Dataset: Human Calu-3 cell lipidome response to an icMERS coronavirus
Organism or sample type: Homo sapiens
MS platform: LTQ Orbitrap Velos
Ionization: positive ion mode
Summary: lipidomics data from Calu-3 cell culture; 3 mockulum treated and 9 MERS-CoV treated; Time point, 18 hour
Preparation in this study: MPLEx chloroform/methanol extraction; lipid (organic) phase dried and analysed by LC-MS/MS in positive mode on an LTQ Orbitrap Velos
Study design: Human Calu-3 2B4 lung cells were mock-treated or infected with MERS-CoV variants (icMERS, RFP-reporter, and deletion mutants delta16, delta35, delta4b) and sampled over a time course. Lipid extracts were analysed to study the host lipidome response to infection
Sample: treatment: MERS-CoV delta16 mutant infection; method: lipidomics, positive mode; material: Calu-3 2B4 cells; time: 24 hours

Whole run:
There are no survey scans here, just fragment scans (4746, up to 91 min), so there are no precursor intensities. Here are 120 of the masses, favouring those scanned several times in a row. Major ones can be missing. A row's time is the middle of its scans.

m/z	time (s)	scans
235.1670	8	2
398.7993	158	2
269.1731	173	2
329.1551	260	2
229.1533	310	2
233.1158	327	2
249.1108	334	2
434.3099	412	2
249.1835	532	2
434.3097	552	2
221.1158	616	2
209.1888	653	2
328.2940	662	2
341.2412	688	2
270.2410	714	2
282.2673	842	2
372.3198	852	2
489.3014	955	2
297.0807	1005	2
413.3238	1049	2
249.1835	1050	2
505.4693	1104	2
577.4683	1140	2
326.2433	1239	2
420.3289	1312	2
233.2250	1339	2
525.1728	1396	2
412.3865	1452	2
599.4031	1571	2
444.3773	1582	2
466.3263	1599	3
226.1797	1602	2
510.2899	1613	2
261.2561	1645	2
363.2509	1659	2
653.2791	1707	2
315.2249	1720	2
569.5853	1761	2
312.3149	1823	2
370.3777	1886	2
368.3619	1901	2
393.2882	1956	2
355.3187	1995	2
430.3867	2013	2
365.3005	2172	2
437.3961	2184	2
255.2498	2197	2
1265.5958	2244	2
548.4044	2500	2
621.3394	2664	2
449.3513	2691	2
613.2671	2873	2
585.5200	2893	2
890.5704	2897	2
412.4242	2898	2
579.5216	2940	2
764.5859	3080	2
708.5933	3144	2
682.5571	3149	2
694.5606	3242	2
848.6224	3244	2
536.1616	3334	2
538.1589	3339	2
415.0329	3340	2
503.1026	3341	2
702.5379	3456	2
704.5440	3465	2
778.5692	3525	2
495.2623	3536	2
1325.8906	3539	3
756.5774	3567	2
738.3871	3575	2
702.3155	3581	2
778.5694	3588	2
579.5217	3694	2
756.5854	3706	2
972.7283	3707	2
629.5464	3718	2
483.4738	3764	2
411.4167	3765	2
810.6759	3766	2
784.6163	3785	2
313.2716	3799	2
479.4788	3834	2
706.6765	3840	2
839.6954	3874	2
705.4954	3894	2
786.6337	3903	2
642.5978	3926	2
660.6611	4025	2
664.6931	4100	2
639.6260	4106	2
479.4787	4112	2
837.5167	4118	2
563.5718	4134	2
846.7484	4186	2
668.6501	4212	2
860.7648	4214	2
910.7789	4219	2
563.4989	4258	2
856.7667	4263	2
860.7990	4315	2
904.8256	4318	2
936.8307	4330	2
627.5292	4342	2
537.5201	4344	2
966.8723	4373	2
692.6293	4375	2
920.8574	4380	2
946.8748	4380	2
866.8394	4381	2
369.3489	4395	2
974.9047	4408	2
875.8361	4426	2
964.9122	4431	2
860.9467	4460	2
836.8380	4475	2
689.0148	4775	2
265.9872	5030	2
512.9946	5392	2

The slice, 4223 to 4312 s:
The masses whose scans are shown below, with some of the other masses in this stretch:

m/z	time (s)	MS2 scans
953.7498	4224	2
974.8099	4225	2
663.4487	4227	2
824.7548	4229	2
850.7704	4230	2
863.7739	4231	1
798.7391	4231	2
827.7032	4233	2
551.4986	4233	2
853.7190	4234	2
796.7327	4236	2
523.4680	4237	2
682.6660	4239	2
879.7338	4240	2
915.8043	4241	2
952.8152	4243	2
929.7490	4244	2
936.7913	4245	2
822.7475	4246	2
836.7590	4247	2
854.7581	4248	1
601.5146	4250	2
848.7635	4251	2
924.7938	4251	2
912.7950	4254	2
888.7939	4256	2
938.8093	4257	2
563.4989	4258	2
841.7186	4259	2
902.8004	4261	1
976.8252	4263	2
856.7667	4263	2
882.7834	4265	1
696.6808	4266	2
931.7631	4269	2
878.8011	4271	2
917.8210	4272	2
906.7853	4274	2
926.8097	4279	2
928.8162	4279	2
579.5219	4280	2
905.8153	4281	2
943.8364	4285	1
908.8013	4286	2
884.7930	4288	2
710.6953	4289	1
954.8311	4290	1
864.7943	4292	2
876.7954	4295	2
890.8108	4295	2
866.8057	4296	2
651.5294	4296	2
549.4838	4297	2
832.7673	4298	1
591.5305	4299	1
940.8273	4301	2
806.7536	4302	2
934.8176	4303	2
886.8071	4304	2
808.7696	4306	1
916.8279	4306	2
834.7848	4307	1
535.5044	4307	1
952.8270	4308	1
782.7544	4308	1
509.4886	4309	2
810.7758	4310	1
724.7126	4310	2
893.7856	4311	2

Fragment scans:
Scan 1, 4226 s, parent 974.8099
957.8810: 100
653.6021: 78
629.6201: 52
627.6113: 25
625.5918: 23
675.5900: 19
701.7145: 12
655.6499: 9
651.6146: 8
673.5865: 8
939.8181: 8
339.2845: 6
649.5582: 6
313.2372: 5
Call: Ion formula probably C63H108NO6+. A better scan would help confirm this. Estimated probability 0.79.
Annotated peaks: m/z 313.2372 C18H33O4+ | m/z 625.5918 C43H77O2+ | m/z 629.6201 C43H81O2+ | m/z 653.6021 C48H77+ | m/z 675.5900 C43H79O5+ | m/z 701.7145 C48H93O2+

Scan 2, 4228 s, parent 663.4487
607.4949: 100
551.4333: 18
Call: Composition C42H64O4P+; not identified further. A better scan would help confirm this. Much of the strong signal is not assigned to this ion.

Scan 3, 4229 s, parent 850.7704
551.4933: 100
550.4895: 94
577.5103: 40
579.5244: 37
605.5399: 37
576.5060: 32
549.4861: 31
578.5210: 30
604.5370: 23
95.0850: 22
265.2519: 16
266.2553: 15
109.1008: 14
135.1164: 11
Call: Ion formula probably C53H102NO6+. The selected precursor is its M+2 isotope peak.

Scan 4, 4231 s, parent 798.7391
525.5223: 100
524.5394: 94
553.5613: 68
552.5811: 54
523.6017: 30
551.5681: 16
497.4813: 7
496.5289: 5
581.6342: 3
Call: Ion formula probably C49H98NO6+. The selected precursor is its M+2 isotope peak. Estimated probability 0.74.

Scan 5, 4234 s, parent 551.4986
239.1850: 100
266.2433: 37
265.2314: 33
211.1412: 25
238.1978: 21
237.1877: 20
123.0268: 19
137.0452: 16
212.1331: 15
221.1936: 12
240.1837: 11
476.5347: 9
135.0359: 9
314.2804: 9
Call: Ion formula probably C35H67O4+. A better scan would help confirm this.

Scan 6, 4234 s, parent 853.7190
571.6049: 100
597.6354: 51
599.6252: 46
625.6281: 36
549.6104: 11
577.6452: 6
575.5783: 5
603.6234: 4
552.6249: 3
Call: Composition C53H98NaO6+; not identified further. A better scan would help confirm this.

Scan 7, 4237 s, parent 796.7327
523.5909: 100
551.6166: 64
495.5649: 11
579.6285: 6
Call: Composition C49H98NO6+; not identified further. A better scan would help confirm this.

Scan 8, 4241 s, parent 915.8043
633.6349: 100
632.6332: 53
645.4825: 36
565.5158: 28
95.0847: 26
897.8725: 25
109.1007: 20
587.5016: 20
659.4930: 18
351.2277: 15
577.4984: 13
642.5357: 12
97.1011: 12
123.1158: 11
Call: Ion formula probably C57H107N2O6+. This ion alone may not settle the call.

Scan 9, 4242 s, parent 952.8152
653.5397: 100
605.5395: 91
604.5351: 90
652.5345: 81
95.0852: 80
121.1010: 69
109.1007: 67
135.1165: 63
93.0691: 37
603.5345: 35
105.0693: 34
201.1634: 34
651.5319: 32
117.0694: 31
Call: Composition C61H108NO6+; not identified further. Estimated probability 0.95. Class: Glycerolipids. The selected precursor is its M+2 isotope peak.

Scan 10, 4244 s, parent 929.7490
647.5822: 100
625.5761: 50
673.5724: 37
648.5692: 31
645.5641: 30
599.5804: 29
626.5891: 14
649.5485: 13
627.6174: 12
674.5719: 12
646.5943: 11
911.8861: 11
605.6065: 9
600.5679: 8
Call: Composition C59H102NaO6+; not identified further. A better scan would help confirm this.

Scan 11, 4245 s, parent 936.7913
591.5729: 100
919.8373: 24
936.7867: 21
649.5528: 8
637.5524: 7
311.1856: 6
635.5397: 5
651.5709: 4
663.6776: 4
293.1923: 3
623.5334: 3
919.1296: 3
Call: Composition C60H106NO6+; not identified further. A better scan would help confirm this. Estimated probability 0.97.
Annotated peaks: m/z 311.1856 C17H27O5+ | m/z 591.5729 C42H73N+• | m/z 635.5397 C43H71O3+ | m/z 637.5524 C43H73O3+ | m/z 649.5528 C44H73O3+ | m/z 651.5709 C44H75O3+

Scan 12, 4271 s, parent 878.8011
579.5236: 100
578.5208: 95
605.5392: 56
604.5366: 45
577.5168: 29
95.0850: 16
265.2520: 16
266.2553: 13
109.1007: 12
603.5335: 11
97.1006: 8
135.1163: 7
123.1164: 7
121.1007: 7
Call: Small ions: 135.1163 C10H15+, 123.1164 C9H15+, 121.1007 C9H13+, 109.1007 C8H13+, 97.1006 C7H13+, 95.0850 C7H11+. Formula: undetermined. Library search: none.

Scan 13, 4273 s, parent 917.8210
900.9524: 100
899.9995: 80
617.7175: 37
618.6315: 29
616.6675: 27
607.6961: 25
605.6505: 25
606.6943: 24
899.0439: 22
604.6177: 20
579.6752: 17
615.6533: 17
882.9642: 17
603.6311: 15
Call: Ion formula probably C57H109N2O6+. A better scan would help confirm this.

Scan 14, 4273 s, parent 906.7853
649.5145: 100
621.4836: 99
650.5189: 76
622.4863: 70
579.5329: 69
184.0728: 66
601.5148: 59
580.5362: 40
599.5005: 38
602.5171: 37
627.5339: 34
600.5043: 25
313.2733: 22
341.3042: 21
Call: Formula: undetermined. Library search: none.

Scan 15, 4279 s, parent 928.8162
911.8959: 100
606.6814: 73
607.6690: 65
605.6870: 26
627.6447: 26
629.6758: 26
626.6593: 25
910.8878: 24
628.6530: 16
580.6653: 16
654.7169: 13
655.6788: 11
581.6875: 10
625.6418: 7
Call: Composition C59H108NO6+; not identified further. The selected precursor is its M+2 isotope peak.

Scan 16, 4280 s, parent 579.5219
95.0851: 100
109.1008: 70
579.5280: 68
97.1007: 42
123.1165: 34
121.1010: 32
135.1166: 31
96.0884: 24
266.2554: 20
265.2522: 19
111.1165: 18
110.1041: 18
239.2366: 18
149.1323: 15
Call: Small ions: 149.1323 C11H17+, 135.1166 C10H15+, 123.1165 C9H15+, 121.1010 C9H13+, 111.1165 C8H15+, 109.1008 C8H13+, 97.1007 C7H13+, 95.0851 C7H11+. Candidate ion formulas, none certain: C39H67N2O+, score 0.11. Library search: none.

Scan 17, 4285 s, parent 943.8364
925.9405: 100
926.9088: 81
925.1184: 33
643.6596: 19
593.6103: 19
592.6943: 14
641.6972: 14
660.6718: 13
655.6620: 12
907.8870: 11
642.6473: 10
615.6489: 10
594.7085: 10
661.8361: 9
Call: Ion formula probably C59H111N2O6+. This ion alone may not settle the call.

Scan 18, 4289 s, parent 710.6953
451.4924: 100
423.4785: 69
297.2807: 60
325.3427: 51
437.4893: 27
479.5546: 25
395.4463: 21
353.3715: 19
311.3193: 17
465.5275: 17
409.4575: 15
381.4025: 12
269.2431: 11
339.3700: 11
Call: Ion formula probably C45H92NO4+. A better scan would help confirm this.

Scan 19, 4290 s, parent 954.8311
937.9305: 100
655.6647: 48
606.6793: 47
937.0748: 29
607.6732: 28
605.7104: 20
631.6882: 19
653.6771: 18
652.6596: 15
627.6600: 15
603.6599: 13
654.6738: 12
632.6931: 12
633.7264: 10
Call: Composition C61H110NO6+; not identified further. The selected precursor is its M+2 isotope peak.

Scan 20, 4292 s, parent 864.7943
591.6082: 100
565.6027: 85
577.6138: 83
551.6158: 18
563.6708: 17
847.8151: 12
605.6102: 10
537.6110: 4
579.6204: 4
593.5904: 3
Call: Composition C54H106NO6+; not identified further. A better scan would help confirm this. Estimated probability 0.98.
Annotated peaks: m/z 591.6082 C40H79O2+

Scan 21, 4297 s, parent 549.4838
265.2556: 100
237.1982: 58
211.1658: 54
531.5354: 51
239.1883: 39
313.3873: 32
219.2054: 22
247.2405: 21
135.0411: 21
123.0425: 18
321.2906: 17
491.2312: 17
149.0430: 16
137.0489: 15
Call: Composition C35H65O4+; not identified further. A better scan would help confirm this.

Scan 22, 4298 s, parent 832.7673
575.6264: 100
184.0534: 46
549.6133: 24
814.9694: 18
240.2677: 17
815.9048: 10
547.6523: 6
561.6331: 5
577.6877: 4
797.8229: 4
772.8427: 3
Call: Ion formula probably C53H102NO5+. A better scan would help confirm this.

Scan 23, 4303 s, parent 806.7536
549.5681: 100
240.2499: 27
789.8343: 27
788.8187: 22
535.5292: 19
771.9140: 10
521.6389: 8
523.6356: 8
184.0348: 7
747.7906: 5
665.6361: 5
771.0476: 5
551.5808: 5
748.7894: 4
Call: Ion formula probably C51H100NO5+.

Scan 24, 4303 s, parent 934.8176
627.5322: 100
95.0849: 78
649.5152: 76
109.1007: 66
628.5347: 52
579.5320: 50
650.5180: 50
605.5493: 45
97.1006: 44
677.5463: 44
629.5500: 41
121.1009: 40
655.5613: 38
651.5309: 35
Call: Small ions: 121.1009 C9H13+, 109.1007 C8H13+, 97.1006 C7H13+, 95.0849 C7H11+. Formula: undetermined. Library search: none.

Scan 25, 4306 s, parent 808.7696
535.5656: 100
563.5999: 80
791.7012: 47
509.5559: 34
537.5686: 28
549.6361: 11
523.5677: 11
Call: Ion formula probably C51H102NO5+. A better scan would help confirm this. Estimated probability 0.72.

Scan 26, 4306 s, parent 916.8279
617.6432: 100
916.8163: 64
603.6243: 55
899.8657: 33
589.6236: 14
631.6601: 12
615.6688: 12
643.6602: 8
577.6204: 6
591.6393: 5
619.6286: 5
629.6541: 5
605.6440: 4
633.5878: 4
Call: Ion formula probably C58H110NO6+. A better scan would help confirm this.

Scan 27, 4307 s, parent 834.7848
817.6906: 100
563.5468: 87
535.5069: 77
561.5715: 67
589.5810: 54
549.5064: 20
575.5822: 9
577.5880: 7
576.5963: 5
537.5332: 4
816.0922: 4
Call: Ion formula probably C53H104NO5+.

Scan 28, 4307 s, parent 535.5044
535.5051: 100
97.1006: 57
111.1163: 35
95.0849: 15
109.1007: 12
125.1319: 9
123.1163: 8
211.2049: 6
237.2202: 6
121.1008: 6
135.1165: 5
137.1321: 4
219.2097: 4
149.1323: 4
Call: Ion formula probably C35H67O3+. Estimated probability 0.58.
Annotated peaks: m/z 95.0849 C7H11+ | m/z 97.1006 C7H13+ | m/z 109.1007 C8H13+ | m/z 111.1163 C8H15+ | m/z 121.1008 C9H13+ | m/z 123.1163 C9H15+ | m/z 125.1319 C9H17+ | m/z 135.1165 C10H15+ | m/z 137.1321 C10H17+ | m/z 149.1323 C11H17+ | m/z 211.2049 C14H27O+ | m/z 219.2097 C16H27+ | m/z 237.2202 C16H29O+ | m/z 535.5051 precursor

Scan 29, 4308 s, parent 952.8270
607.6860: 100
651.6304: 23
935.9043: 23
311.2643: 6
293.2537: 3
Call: Ion formula probably C61H110NO6+.

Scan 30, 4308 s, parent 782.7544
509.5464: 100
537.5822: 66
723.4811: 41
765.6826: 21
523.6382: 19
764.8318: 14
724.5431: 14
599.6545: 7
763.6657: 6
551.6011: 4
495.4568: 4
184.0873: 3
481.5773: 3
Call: Ion formula probably C49H100NO5+. A better scan would help confirm this.

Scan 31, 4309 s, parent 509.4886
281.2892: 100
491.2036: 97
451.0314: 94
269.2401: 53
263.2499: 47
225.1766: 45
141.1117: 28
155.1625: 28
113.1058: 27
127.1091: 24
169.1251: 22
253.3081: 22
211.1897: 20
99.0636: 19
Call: Ion formula probably C33H65O3+. A better scan would help confirm this. Much of the strong signal is not assigned to this ion.

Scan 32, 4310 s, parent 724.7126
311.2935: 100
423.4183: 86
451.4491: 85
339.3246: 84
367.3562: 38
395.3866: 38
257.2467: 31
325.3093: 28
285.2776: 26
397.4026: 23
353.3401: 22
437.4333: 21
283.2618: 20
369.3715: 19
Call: Tentatively 2-hexadecanoyloxytetradecyl hexadecanoate, CCCCCCCCCCCCCCCC(=O)OCC(CCCCCCCCCCCC)OC(=O)CCCCCCCCCCCCCCC or a related isomer (C46H90O4, [M+NH4]+). Estimated probability 0.51.
Annotated peaks: m/z 257.2467 C16H33O2+ | m/z 283.2618 C18H35O2+ | m/z 285.2776 C18H37O2+ | m/z 311.2935 C20H39O2+ | m/z 325.3093 C21H41O2+ | m/z 339.3246 C22H43O2+ | m/z 353.3401 C23H45O2+ | m/z 367.3562 C24H47O2+ | m/z 369.3715 C24H49O2+ | m/z 395.3866 C26H51O2+ | m/z 397.4026 C26H53O2+ | m/z 423.4183 C28H55O2+ | m/z 437.4333 C29H57O2+ | m/z 451.4491 C30H59O2+

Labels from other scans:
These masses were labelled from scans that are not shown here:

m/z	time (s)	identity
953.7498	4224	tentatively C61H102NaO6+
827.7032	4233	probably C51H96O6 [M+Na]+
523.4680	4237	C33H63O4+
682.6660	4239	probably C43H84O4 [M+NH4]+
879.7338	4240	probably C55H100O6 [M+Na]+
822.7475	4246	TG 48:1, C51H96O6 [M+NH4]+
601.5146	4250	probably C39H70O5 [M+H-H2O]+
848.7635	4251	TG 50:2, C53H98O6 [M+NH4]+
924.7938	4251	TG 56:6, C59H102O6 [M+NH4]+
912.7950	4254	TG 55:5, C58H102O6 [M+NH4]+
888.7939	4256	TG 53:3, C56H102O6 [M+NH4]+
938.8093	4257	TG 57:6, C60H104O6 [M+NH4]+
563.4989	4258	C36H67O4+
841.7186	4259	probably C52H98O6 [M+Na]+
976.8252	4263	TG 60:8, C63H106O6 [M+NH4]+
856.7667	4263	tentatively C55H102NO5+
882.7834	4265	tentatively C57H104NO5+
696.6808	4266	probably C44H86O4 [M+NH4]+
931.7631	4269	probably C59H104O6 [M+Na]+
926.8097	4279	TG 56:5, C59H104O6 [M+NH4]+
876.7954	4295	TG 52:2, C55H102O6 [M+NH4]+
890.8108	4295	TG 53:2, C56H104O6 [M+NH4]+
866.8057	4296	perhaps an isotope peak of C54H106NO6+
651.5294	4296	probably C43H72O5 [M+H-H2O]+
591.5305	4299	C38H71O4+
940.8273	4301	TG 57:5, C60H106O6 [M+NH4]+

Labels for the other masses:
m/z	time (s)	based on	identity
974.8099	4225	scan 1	tentatively C63H108NO6+
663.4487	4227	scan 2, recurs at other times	probably C42H64O4P+ (the spectrum may be mixed) (perhaps background, or a peak's tail)
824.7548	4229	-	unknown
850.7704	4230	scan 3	perhaps an isotope peak of C53H102NO6+
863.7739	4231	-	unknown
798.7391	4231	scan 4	perhaps an isotope peak of C49H98NO6+
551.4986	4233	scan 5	tentatively C35H67O4+
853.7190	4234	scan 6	probably C53H98NaO6+
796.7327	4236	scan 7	probably C49H98NO6+
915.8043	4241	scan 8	tentatively C57H107N2O6+
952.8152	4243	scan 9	perhaps an isotope peak of C61H108NO6+
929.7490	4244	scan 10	probably C59H102NaO6+
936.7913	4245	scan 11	probably C60H106NO6+
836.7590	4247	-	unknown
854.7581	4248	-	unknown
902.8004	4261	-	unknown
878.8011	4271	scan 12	unknown
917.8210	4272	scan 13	tentatively C57H109N2O6+
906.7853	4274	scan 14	unknown
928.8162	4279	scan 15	perhaps an isotope peak of C59H108NO6+
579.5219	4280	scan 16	unknown
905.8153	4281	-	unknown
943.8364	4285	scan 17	tentatively C59H111N2O6+
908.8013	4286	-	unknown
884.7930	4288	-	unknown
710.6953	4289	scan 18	tentatively C45H92NO4+
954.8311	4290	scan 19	perhaps an isotope peak of C61H110NO6+
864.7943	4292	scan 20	probably C54H106NO6+
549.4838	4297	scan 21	probably C35H65O4+
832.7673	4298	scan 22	tentatively C53H102NO5+
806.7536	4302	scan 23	tentatively C51H100NO5+
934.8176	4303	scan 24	unknown
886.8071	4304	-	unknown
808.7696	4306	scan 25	tentatively C51H102NO5+
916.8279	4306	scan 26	tentatively C58H110NO6+
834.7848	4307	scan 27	tentatively C53H104NO5+
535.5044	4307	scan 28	tentatively C35H67O3+
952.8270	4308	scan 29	tentatively C61H110NO6+
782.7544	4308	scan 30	tentatively C49H100NO5+
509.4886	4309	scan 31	tentatively C33H65O3+ (the spectrum may be mixed)
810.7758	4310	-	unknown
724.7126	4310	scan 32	tentatively 2-hexadecanoyloxytetradecyl hexadecanoate or an isomer, C46H90O4 [M+NH4]+
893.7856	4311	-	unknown